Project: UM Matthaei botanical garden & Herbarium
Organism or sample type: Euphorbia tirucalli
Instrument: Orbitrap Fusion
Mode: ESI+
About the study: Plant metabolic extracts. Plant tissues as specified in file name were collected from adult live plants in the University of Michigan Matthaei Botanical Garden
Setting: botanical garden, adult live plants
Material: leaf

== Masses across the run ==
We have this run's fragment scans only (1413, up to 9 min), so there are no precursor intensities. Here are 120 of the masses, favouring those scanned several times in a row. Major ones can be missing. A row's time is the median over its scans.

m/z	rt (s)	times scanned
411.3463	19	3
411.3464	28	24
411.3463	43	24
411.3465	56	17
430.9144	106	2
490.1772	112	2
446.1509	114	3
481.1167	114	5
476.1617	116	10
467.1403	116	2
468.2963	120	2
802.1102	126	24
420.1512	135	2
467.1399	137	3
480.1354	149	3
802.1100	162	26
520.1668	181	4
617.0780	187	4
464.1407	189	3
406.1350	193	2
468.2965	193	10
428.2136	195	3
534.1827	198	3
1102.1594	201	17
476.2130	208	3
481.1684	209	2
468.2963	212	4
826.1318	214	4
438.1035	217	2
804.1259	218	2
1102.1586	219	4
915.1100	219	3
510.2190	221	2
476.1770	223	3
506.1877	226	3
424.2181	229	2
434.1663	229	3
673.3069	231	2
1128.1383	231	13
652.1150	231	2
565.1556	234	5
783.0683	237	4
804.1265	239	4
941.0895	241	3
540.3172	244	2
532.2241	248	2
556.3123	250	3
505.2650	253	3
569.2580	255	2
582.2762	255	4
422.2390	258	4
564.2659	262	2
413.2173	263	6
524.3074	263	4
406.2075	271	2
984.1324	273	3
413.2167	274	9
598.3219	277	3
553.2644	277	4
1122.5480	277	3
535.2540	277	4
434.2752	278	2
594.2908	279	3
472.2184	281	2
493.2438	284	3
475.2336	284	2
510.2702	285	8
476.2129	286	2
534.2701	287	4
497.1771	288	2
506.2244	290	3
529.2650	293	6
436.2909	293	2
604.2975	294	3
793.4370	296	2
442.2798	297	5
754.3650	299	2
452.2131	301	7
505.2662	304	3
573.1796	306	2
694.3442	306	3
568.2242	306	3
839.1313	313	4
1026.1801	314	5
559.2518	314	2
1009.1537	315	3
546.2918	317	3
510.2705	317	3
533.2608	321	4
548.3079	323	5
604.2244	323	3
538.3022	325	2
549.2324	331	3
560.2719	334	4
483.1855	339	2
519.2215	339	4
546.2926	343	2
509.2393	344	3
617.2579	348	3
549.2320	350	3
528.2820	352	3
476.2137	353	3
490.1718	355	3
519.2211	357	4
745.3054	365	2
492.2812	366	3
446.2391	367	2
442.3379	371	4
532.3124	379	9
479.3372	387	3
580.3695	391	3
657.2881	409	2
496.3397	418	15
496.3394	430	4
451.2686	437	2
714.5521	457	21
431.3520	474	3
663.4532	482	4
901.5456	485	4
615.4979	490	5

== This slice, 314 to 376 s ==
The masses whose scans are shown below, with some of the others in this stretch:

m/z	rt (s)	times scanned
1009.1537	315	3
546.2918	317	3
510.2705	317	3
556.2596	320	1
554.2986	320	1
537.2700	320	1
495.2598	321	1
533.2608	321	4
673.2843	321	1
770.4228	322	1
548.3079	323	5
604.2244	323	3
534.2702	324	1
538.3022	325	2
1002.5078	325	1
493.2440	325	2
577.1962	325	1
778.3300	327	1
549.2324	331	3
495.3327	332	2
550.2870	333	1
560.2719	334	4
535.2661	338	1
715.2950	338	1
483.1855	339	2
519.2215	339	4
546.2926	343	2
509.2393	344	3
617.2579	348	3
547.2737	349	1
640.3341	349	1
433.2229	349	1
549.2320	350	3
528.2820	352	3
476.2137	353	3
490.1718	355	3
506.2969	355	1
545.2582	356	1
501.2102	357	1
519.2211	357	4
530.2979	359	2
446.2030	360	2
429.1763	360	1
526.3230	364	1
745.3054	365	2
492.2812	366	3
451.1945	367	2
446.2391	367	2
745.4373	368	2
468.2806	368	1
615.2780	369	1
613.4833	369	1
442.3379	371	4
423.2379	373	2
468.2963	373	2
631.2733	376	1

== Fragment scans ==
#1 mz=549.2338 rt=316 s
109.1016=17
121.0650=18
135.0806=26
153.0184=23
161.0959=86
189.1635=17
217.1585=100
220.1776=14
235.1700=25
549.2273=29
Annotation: The ion is C28H37O11+. (p = 0.91).
Assigned peaks: 235.1700 = C15H23O2+ | 217.1585 = C15H21O+ | 189.1635 = C14H21+ | 161.0959 = C11H13O+ | 153.0184 = C7H5O4+ | 135.0806 = C9H11O+ | 121.0650 = C8H9O+ | 109.1016 = C8H13+

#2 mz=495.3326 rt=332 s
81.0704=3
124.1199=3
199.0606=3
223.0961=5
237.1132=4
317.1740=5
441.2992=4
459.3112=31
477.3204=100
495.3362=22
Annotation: Best ion formula, uncertain: C28H47O7+. (p = 0.68).
Assigned peaks: 495.3362 = C28H47O7+ (precursor) | 477.3204 = C28H45O6+ (H2O lost) | 459.3112 = C28H43O5+ (2 H2O lost) | 223.0961 = C12H15O4+

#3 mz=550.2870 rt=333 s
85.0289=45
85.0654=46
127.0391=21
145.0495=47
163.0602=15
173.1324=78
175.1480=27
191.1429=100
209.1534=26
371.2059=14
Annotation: Likely formula C25H40O12 ([M+NH4]+, ion C25H44NO12+). (p = 0.99).
Ranked candidates for C25H40O12 [M+NH4]+: CC(=O)C=CC1=C(C)CC(OC2OC(COC3OC(CO)C(O)C(O)C3O)C(O)C(O)C2O)CC1(C)C (0.13) | none of these (0.87)
Assigned peaks: 371.2059 = C19H31O7+ | 209.1534 = C13H21O2+ | 191.1429 = C13H19O+ | 175.1480 = C13H19+ | 173.1324 = C13H17+ | 163.0602 = C6H11O5+ | 145.0495 = C6H9O4+ | 85.0654 = C5H9O+ | 85.0289 = C4H5O2+

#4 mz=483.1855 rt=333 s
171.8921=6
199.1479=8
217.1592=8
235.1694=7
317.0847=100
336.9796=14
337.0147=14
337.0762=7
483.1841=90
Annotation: Tentative formulas, best first: C21H32NaO11+, score 0.24. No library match.

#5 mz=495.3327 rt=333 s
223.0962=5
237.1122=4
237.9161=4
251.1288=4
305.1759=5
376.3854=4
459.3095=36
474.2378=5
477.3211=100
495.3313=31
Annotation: Best ion formula, uncertain: C28H47O7+. (p = 0.53).
Assigned peaks: 495.3313 = C28H47O7+ (precursor) | 477.3211 = C28H45O6+ (H2O lost) | 459.3095 = C28H43O5+ (2 H2O lost) | 305.1759 = C18H25O4+ | 251.1288 = C14H19O4+ | 237.1122 = C13H17O4+ | 223.0962 = C12H15O4+

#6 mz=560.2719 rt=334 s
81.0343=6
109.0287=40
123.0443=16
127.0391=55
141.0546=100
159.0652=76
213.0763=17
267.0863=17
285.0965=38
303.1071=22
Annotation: Likely formula C26H38O12 ([M+NH4]+, ion C26H42NO12+). (p = 0.85).
Assigned peaks: 303.1071 = C13H19O8+ | 285.0965 = C13H17O7+ | 267.0863 = C13H15O6+ | 213.0763 = C10H13O5+ | 159.0652 = C7H11O4+ | 141.0546 = C7H9O3+ | 123.0443 = C7H7O2+ | 109.0287 = C6H5O2+ | 81.0343 = C5H5O+

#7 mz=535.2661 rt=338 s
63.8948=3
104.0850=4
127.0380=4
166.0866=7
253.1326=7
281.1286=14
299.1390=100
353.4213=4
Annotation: Best ion formula, uncertain: C25H41O12+. What was isolated is the M+2 isotope of that ion.

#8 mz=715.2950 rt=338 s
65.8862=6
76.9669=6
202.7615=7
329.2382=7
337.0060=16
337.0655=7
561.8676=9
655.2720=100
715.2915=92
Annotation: Best ion formula, uncertain: C35H48NaO14+. (p = 0.79).
Assigned peaks: 715.2915 = C35H48NaO14+ (precursor) | 655.2720 = C33H44NaO12+ (C2H4O2 lost) | 337.0060 = C10H9O13+

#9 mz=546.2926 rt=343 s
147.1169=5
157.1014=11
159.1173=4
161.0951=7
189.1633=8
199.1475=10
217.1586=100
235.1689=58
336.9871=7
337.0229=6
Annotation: Likely formula C26H40O11 ([M+NH4]+, ion C26H44NO11+). (p = 0.97). Class: Prenol lipids.
Assigned peaks: 235.1689 = C15H23O2+ | 217.1586 = C15H21O+ | 157.1014 = C12H13+ | 147.1169 = C11H15+

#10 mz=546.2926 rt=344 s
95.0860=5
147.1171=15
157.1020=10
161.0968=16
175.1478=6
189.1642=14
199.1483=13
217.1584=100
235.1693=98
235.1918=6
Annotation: Likely formula C26H40O11 ([M+NH4]+, ion C26H44NO11+). (p = 0.97). Class: Prenol lipids.
Assigned peaks: 235.1918 = C12H27O4+ | 235.1693 = C15H23O2+ | 217.1584 = C15H21O+ | 199.1483 = C15H19+ | 189.1642 = C14H21+ | 175.1478 = C13H19+ | 161.0968 = C11H13O+ | 157.1020 = C12H13+ | 147.1171 = C11H15+ | 95.0860 = C7H11+

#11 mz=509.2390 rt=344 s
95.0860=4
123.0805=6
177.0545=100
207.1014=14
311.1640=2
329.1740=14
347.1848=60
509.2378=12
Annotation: Best ion formula, uncertain: C26H37O10+. (p = 0.80).
Assigned peaks: 509.2378 = C26H37O10+ (precursor) | 347.1848 = C20H27O5+ | 207.1014 = C12H15O3+ | 177.0545 = C10H9O3+ | 123.0805 = C8H11O+

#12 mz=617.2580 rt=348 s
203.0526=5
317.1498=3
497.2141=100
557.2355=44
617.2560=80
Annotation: Best ion formula, uncertain: C30H42NaO12+. (p = 0.83). Class: Prenol lipids.
Assigned peaks: 617.2560 = C30H42NaO12+ (precursor) | 557.2355 = C28H38NaO10+ (C2H4O2 lost) | 497.2141 = C26H34NaO8+ | 203.0526 = C6H12NaO6+

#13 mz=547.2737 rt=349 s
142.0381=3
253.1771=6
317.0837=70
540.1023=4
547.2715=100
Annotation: The ion is C24H44NaO12+. (p = 0.94).
Assigned peaks: 547.2715 = C24H44NaO12+ (precursor) | 317.0837 = C11H18NaO9+ | 253.1771 = C13H26NaO3+

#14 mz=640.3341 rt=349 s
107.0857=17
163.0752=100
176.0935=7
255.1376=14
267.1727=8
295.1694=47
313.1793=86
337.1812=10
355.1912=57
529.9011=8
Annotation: Best ion formula, uncertain: C32H50NO12+. This ion alone may not settle the call. (p = 0.61).
Assigned peaks: 355.1912 = C22H27O4+ | 337.1812 = C22H25O3+ | 313.1793 = C20H25O3+ | 295.1694 = C20H23O2+ | 255.1376 = C17H19O2+ | 163.0752 = C10H11O2+ | 107.0857 = C8H11+

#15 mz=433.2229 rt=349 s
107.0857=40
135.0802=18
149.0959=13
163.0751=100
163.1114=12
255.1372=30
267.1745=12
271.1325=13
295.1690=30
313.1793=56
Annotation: Best ion formula, uncertain: C24H33O7+. (p = 0.79).
Assigned peaks: 313.1793 = C20H25O3+ | 295.1690 = C20H23O2+ | 271.1325 = C17H19O3+ | 267.1745 = C19H23O+ | 163.1114 = C11H15O+ | 163.0751 = C10H11O2+ | 149.0959 = C10H13O+ | 135.0802 = C9H11O+ | 107.0857 = C8H11+

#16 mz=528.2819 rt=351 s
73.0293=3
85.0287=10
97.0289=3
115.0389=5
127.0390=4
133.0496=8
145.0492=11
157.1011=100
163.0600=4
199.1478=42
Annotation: Likely formula C26H38O10 ([M+NH4]+, ion C26H42NO10+). (p = 0.98). Class: Prenol lipids.
Assigned peaks: 199.1478 = C15H19+ | 157.1011 = C12H13+ | 145.0492 = C6H9O4+ | 133.0496 = C5H9O4+ | 115.0389 = C5H7O3+ | 85.0287 = C4H5O2+

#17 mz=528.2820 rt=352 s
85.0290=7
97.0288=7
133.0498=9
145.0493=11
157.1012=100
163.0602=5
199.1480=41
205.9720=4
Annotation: Likely formula C26H38O10 ([M+NH4]+, ion C26H42NO10+). (p = 0.98). Class: Prenol lipids.
Assigned peaks: 199.1480 = C15H19+ | 163.0602 = C6H11O5+ | 157.1012 = C12H13+ | 145.0493 = C6H9O4+ | 133.0498 = C5H9O4+ | 97.0288 = C5H5O2+ | 85.0290 = C4H5O2+

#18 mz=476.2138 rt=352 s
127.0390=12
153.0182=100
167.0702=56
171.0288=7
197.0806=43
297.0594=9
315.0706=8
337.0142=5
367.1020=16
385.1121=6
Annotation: Likely formula C21H30O11 ([M+NH4]+, ion C21H34NO11+). (p = 0.98).
Assigned peaks: 315.0706 = C13H15O9+ | 197.0806 = C10H13O4+ | 171.0288 = C7H7O5+ | 167.0702 = C9H11O3+ | 153.0182 = C7H5O4+

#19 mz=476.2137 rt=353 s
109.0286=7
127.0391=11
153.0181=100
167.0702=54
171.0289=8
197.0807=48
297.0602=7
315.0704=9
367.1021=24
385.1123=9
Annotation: Likely formula C21H30O11 ([M+NH4]+, ion C21H34NO11+). (p = 0.98).
Assigned peaks: 315.0704 = C13H15O9+ | 197.0807 = C10H13O4+ | 171.0289 = C7H7O5+ | 167.0702 = C9H11O3+ | 153.0181 = C7H5O4+ | 109.0286 = C6H5O2+

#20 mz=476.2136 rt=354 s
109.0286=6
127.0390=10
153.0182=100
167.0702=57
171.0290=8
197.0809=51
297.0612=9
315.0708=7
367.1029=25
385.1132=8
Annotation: Likely formula C21H30O11 ([M+NH4]+, ion C21H34NO11+). (p = 0.98).
Assigned peaks: 315.0708 = C13H15O9+ | 197.0809 = C10H13O4+ | 171.0290 = C7H7O5+ | 167.0702 = C9H11O3+ | 153.0182 = C7H5O4+ | 109.0286 = C6H5O2+

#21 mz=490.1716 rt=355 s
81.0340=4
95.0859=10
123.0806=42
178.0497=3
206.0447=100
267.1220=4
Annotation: Tentative formulas, best first: C24H28NO10+, score 0.90. Under C24H28NO10+: assigned product ions: 206.0447 C10H8NO4+, 123.0806 C8H11O+, 95.0859 C7H11+. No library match.

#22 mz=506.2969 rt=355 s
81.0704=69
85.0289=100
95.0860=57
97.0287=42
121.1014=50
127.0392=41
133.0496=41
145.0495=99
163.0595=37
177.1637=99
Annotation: Likely formula C24H40O10 ([M+NH4]+, ion C24H44NO10+). (p = 0.97).
Assigned peaks: 177.1637 = C13H21+ | 145.0495 = C6H9O4+ | 133.0496 = C5H9O4+ | 121.1014 = C9H13+ | 97.0287 = C5H5O2+ | 95.0860 = C7H11+ | 85.0289 = C4H5O2+ | 81.0704 = C6H9+

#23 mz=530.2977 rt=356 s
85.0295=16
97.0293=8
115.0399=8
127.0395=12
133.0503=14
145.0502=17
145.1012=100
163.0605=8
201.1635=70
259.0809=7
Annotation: Likely formula C26H40O10 ([M+NH4]+, ion C26H44NO10+). (p = 0.97).
Assigned peaks: 259.0809 = C11H15O7+ | 201.1635 = C15H21+ | 163.0605 = C6H11O5+ | 145.1012 = C11H13+ | 145.0502 = C6H9O4+ | 133.0503 = C5H9O4+ | 115.0399 = C5H7O3+ | 97.0293 = C5H5O2+ | 85.0295 = C4H5O2+

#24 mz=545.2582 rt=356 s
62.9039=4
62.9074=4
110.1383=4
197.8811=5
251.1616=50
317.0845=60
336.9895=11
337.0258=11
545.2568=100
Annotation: Best ion formula, uncertain: C24H42NaO12+. (p = 0.73).
Ranked candidates for C24H42O12 [M+Na]+: CC1=CC(O)CC(C)(C)C1(O)CCC(C)OC1OC(COC2OCC(O)(CO)C2O)C(O)C(O)C1O (0.17) | none of these (0.83)
Assigned peaks: 545.2568 = C24H42NaO12+ (precursor) | 317.0845 = C11H18NaO9+ | 251.1616 = C13H24NaO3+

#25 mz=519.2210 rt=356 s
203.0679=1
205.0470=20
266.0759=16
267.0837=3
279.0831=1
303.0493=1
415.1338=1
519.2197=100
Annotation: Best ion formula, uncertain: C25H36NaO10+. This scan alone may not settle the call. (p = 0.82).
Assigned peaks: 519.2197 = C25H36NaO10+ (precursor) | 303.0493 = C13H12NaO7+ | 267.0837 = C11H16NaO6+ | 266.0759 = C11H15NaO6+• | 205.0470 = C9H10NaO4+ | 203.0679 = C10H12NaO3+

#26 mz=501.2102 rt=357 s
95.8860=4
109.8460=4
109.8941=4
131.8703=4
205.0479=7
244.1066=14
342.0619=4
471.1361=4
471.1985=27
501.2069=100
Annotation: Tentative formulas, best first: C20H38O12P+, score 0.29. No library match.

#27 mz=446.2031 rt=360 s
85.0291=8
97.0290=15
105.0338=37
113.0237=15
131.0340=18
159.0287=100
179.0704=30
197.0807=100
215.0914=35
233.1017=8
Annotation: Likely formula C20H28O10 ([M+NH4]+, ion C20H32NO10+). (p = 0.91). Class: Organooxygen compounds.
Ranked candidates for C20H28O10 [M+NH4]+: CCCCOC(=O)C1OC(OCC(O)COC(=O)c2ccccc2)C(O)C(O)C1O (in silico) (0.13) | none of these (0.87)
Assigned peaks: 233.1017 = C10H17O6+ | 215.0914 = C10H15O5+ | 197.0807 = C10H13O4+ | 179.0704 = C10H11O3+ | 159.0287 = C6H7O5+ | 131.0340 = C5H7O4+ | 113.0237 = C5H5O3+ | 105.0338 = C7H5O+ | 97.0290 = C5H5O2+ | 85.0291 = C4H5O2+

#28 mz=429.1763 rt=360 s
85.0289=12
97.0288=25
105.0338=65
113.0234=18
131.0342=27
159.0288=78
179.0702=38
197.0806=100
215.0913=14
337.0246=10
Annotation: Elutes with scan 27, and the two masses fit one molecule, C20H28O10, as [M+NH4]+ there and [M+H]+ here. So this ion is probably C20H29O10+.
Assigned peaks: 215.0913 = C10H15O5+ | 197.0806 = C10H13O4+ | 179.0702 = C10H11O3+ | 159.0288 = C6H7O5+ | 131.0342 = C5H7O4+ | 113.0234 = C5H5O3+ | 105.0338 = C7H5O+ | 97.0288 = C5H5O2+ | 85.0289 = C4H5O2+

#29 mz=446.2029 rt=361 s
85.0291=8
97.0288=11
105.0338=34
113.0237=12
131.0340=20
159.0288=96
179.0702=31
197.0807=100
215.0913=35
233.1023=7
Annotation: Likely formula C20H28O10 ([M+NH4]+, ion C20H32NO10+). (p = 0.91). Class: Organooxygen compounds.
Ranked candidates for C20H28O10 [M+NH4]+: CCCCOC(=O)C1OC(OCC(O)COC(=O)c2ccccc2)C(O)C(O)C1O (in silico) (0.13) | none of these (0.87)
Assigned peaks: 233.1023 = C10H17O6+ | 215.0913 = C10H15O5+ | 197.0807 = C10H13O4+ | 179.0702 = C10H11O3+ | 159.0288 = C6H7O5+ | 131.0340 = C5H7O4+ | 113.0237 = C5H5O3+ | 105.0338 = C7H5O+ | 97.0288 = C5H5O2+ | 85.0291 = C4H5O2+

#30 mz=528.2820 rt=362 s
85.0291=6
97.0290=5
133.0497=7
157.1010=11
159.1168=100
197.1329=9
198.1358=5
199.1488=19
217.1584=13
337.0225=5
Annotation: Likely formula C26H38O10 ([M+NH4]+, ion C26H42NO10+). (p = 0.89).
Assigned peaks: 217.1584 = C15H21O+ | 199.1488 = C15H19+ | 197.1329 = C15H17+ | 159.1168 = C12H15+ | 157.1010 = C12H13+ | 133.0497 = C5H9O4+ | 97.0290 = C5H5O2+ | 85.0291 = C4H5O2+

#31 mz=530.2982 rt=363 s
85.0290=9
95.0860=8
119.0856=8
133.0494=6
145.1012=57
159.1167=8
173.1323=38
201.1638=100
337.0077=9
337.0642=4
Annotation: Likely formula C26H40O10 ([M+NH4]+, ion C26H44NO10+). (p = 0.92).
Assigned peaks: 201.1638 = C15H21+ | 173.1323 = C13H17+ | 159.1167 = C12H15+ | 145.1012 = C11H13+ | 133.0494 = C5H9O4+ | 119.0856 = C9H11+ | 95.0860 = C7H11+ | 85.0290 = C4H5O2+

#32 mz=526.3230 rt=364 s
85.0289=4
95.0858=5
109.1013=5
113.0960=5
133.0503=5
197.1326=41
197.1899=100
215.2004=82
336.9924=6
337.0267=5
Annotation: Best ion formula, uncertain: C24H48NO11+. (p = 0.73).
Ranked candidates for C24H44O11 [M+NH4]+: CC(O)CCC1C(C)CC(OC2OC(COC3OCC(O)(CO)C3O)C(O)C(O)C2O)CC1(C)C (0.07) | CC(O)CCC1C(C)CC(OC2OC(COC3OCC(O)C(O)C3O)C(O)C(O)C2O)CC1(C)C (0.06) | CC(CCC1C(C)CC(O)CC1(C)C)OC1OC(COC2OCC(O)(CO)C2O)C(O)C(O)C1O (0.05) | CC(CCC1(O)C(C)CCCC1(C)C)OC1OC(COC2OCC(O)(CO)C2O)C(O)C(O)C1O (in silico) (0.03) | none of these (0.79)
Assigned peaks: 215.2004 = C13H27O2+ | 197.1899 = C13H25O+ | 197.1326 = C15H17+ | 133.0503 = C5H9O4+ | 113.0960 = C7H13O+ | 109.1013 = C8H13+ | 95.0858 = C7H11+ | 85.0289 = C4H5O2+

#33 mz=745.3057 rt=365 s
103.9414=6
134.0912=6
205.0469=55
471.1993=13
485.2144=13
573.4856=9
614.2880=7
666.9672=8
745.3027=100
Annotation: Best ion formula, uncertain: C36H50NaO15+. This scan alone may not settle the call. (p = 0.70).
Assigned peaks: 745.3027 = C36H50NaO15+ (precursor) | 485.2144 = C25H34NaO8+ | 471.1993 = C24H32NaO8+ | 205.0469 = C9H10NaO4+

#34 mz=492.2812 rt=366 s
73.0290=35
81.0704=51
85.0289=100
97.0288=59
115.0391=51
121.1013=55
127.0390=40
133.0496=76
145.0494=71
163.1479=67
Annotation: Likely formula C23H38O10 ([M+NH4]+, ion C23H42NO10+). (p = 1.00).
Assigned peaks: 163.1479 = C12H19+ | 145.0494 = C6H9O4+ | 133.0496 = C5H9O4+ | 121.1013 = C9H13+ | 115.0391 = C5H7O3+ | 97.0288 = C5H5O2+ | 85.0289 = C4H5O2+ | 81.0704 = C6H9+ | 73.0290 = C3H5O2+

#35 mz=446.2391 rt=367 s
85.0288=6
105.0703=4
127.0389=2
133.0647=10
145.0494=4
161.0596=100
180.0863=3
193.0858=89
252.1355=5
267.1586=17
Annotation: Likely formula C21H32O9 ([M+NH4]+, ion C21H36NO9+). (p = 0.97). Class: Organooxygen compounds.
Ranked candidates for C21H32O9 [M+NH4]+: CCCCOCC=Cc1cc(OC)c(OC2OC(CO)C(O)C(O)C2O)c(OC)c1 (0.48) | none of these (0.52)
Assigned peaks: 267.1586 = C15H23O4+ | 193.0858 = C11H13O3+ | 161.0596 = C10H9O2+ | 133.0647 = C9H9O+ | 105.0703 = C8H9+ | 85.0288 = C4H5O2+

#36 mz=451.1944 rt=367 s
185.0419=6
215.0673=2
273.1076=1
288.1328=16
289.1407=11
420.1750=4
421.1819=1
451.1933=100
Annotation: Elutes with scan 35, and together they fit one molecule, C21H32O9, as [M+NH4]+ there and [M+Na]+ here. Tentatively CCCCOCC=Cc1cc(OC)c(OC2OC(CO)C(O)C(O)C2O)c(OC)c1 or a related isomer (C21H32O9, [M+Na]+). (p = 0.65). Class: Organooxygen compounds.
Assigned peaks: 451.1933 = C21H32NaO9+ (precursor) | 420.1750 = C20H29NaO8+• | 289.1407 = C15H22NaO4+ | 288.1328 = C15H21NaO4+• | 185.0419 = C6H10NaO5+

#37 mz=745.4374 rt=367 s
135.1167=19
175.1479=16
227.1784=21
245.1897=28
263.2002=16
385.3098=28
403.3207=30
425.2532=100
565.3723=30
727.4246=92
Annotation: Likely formula C38H64O14 ([M+H]+, ion C38H65O14+). (p = 0.77).
Assigned peaks: 727.4246 = C38H63O13+ (H2O lost) | 565.3723 = C32H53O8+ | 425.2532 = C23H37O7+ | 403.3207 = C26H43O3+ | 385.3098 = C26H41O2+ | 263.2002 = C17H27O2+ | 245.1897 = C17H25O+ | 175.1479 = C13H19+ | 135.1167 = C10H15+

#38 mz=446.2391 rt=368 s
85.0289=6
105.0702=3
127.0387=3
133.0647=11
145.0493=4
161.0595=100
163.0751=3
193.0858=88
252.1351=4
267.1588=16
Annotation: Elutes with scan 36, and together they fit one molecule, C21H32O9, as [M+Na]+ there and [M+NH4]+ here. The ion is then C21H36NO9+.
Ranked candidates for C21H32O9 [M+NH4]+: CCCCOCC=Cc1cc(OC)c(OC2OC(CO)C(O)C(O)C2O)c(OC)c1 (0.48) | none of these (0.52)
Assigned peaks: 267.1588 = C15H23O4+ | 193.0858 = C11H13O3+ | 161.0595 = C10H9O2+ | 145.0493 = C6H9O4+ | 133.0647 = C9H9O+ | 85.0289 = C4H5O2+

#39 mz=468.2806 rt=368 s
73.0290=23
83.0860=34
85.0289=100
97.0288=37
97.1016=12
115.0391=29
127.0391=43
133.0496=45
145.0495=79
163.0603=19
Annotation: Likely formula C21H38O10 ([M+NH4]+, ion C21H42NO10+). (p = 0.99).
Assigned peaks: 163.0603 = C6H11O5+ | 145.0495 = C6H9O4+ | 133.0496 = C5H9O4+ | 115.0391 = C5H7O3+ | 97.1016 = C7H13+ | 97.0288 = C5H5O2+ | 85.0289 = C4H5O2+ | 83.0860 = C6H11+ | 73.0290 = C3H5O2+

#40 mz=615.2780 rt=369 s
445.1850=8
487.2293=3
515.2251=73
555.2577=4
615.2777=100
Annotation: Best ion formula, uncertain: C31H44NaO11+. (p = 0.80).
Assigned peaks: 615.2777 = C31H44NaO11+ (precursor) | 555.2577 = C29H40NaO9+ (C2H4O2 lost) | 515.2251 = C26H36NaO9+ | 487.2293 = C25H36NaO8+

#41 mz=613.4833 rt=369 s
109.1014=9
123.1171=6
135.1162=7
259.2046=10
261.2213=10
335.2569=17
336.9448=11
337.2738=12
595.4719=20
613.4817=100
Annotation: Best ion formula, uncertain: C39H65O5+.
Assigned peaks: 613.4817 = C39H65O5+ (precursor) | 595.4719 = C39H63O4+ (H2O lost) | 337.2738 = C21H37O3+ | 261.2213 = C18H29O+ | 123.1171 = C9H15+ | 109.1014 = C8H13+

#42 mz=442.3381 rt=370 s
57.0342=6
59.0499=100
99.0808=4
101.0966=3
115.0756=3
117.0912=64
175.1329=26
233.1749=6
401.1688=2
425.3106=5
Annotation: Likely PPG (7), CC(O)COC(C)COC(C)COC(C)COC(C)COC(C)COC(C)CO (C21H44O8, [M+NH4]+). (p = 0.86). Class: Organooxygen compounds.
Ranked candidates for C21H44O8 [M+NH4]+: PPG (7), CC(O)COC(C)COC(C)COC(C)COC(C)COC(C)COC(C)CO (0.86) | CC(O)COCC(C)OCC(C)OCC(C)OCC(C)OCC(C)OCC(C)O (0.03) | none of these (0.11)
Assigned peaks: 425.3106 = C21H45O8+ (NH3 lost) | 233.1749 = C12H25O4+ | 175.1329 = C9H19O3+ | 117.0912 = C6H13O2+ | 59.0499 = C3H7O+ | 57.0342 = C3H5O+

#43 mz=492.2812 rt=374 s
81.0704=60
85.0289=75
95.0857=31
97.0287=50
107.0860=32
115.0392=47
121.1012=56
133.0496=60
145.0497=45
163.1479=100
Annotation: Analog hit: Linalyl beta-vicianoside | C=CC(C)(CCC=C(C)C)OC1OC(COC2OCC(O)C(O)C2O)C(O)C(O)C1O | [M+NH4]+ | delta +26.0157 | +C2H2. That gives C23H38O10 ([M+NH4]+). The formula is firmer than the structure.
Assigned peaks: 163.1479 = C12H19+ | 145.0497 = C6H9O4+ | 133.0496 = C5H9O4+ | 121.1012 = C9H13+ | 115.0392 = C5H7O3+ | 107.0860 = C8H11+ | 97.0287 = C5H5O2+ | 95.0857 = C7H11+ | 85.0289 = C4H5O2+ | 81.0704 = C6H9+

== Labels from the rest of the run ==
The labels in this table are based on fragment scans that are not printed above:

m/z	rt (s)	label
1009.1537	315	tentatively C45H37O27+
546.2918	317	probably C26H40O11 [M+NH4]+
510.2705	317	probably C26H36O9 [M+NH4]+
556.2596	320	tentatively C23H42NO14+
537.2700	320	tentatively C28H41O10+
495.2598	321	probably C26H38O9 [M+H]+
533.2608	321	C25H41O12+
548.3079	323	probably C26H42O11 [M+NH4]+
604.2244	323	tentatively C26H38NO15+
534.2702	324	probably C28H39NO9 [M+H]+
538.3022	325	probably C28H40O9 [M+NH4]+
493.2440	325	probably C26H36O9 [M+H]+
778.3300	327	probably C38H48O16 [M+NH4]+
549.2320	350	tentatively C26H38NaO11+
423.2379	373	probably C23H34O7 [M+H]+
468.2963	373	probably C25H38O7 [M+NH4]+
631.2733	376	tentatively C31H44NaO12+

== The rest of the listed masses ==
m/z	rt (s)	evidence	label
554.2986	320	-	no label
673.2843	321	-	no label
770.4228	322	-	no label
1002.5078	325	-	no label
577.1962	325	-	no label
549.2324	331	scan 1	C28H37O11+
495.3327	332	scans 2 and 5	tentatively C28H47O7+
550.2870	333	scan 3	probably C25H40O12 [M+NH4]+
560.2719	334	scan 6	probably C26H38O12 [M+NH4]+
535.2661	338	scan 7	perhaps an isotope peak of C25H41O12+
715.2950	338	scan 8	tentatively C35H48NaO14+
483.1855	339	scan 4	no label
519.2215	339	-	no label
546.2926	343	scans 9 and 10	probably C26H40O11 [M+NH4]+
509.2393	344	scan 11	tentatively C26H37O10+
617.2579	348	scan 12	tentatively C30H42NaO12+
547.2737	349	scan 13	C24H44NaO12+
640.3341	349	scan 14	tentatively C32H50NO12+
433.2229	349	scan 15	tentatively C24H33O7+
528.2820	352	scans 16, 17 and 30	probably C26H38O10 [M+NH4]+
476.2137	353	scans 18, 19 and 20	probably C21H30O11 [M+NH4]+
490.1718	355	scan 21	no label
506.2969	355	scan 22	probably C24H40O10 [M+NH4]+
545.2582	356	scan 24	tentatively C24H42NaO12+
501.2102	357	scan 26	no label
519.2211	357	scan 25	tentatively C25H36NaO10+
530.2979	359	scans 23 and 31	probably C26H40O10 [M+NH4]+
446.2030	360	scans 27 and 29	probably C20H28O10 [M+NH4]+
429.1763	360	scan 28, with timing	probably [M+H]+ of the molecule that gives 446.2030 (C20H28O10)
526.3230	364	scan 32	tentatively C24H48NO11+
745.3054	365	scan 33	tentatively C36H50NaO15+
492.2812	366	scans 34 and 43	probably C23H38O10 [M+NH4]+
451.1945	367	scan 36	tentatively CCCCOCC=Cc1cc(OC)c(OC2OC(CO)C(O)C(O)C2O)c(OC)c1 or an isomer, C21H32O9 [M+Na]+
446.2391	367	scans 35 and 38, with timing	probably [M+NH4]+ of the molecule that gives 451.1945 (C21H32O9)
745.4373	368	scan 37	probably C38H64O14 [M+H]+
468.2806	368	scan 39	probably C21H38O10 [M+NH4]+
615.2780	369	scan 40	tentatively C31H44NaO11+
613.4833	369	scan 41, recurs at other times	tentatively C39H65O5+ (perhaps background, or a peak's tail)
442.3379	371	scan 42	likely PPG (7), C21H44O8 [M+NH4]+, usually a lab contaminant

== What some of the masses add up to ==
- At 360 s, 2 masses probably come from one molecule, C20H28O10: 446.2030 [M+NH4]+ and 429.1763 [M+H]+.
- At 367 s, 2 masses probably come from one molecule, tentatively CCCCOCC=Cc1cc(OC)c(OC2OC(CO)C(O)C(O)C2O)c(OC)c1 or an isomer (C21H32O9): 451.1945 [M+Na]+ and 446.2391 [M+NH4]+.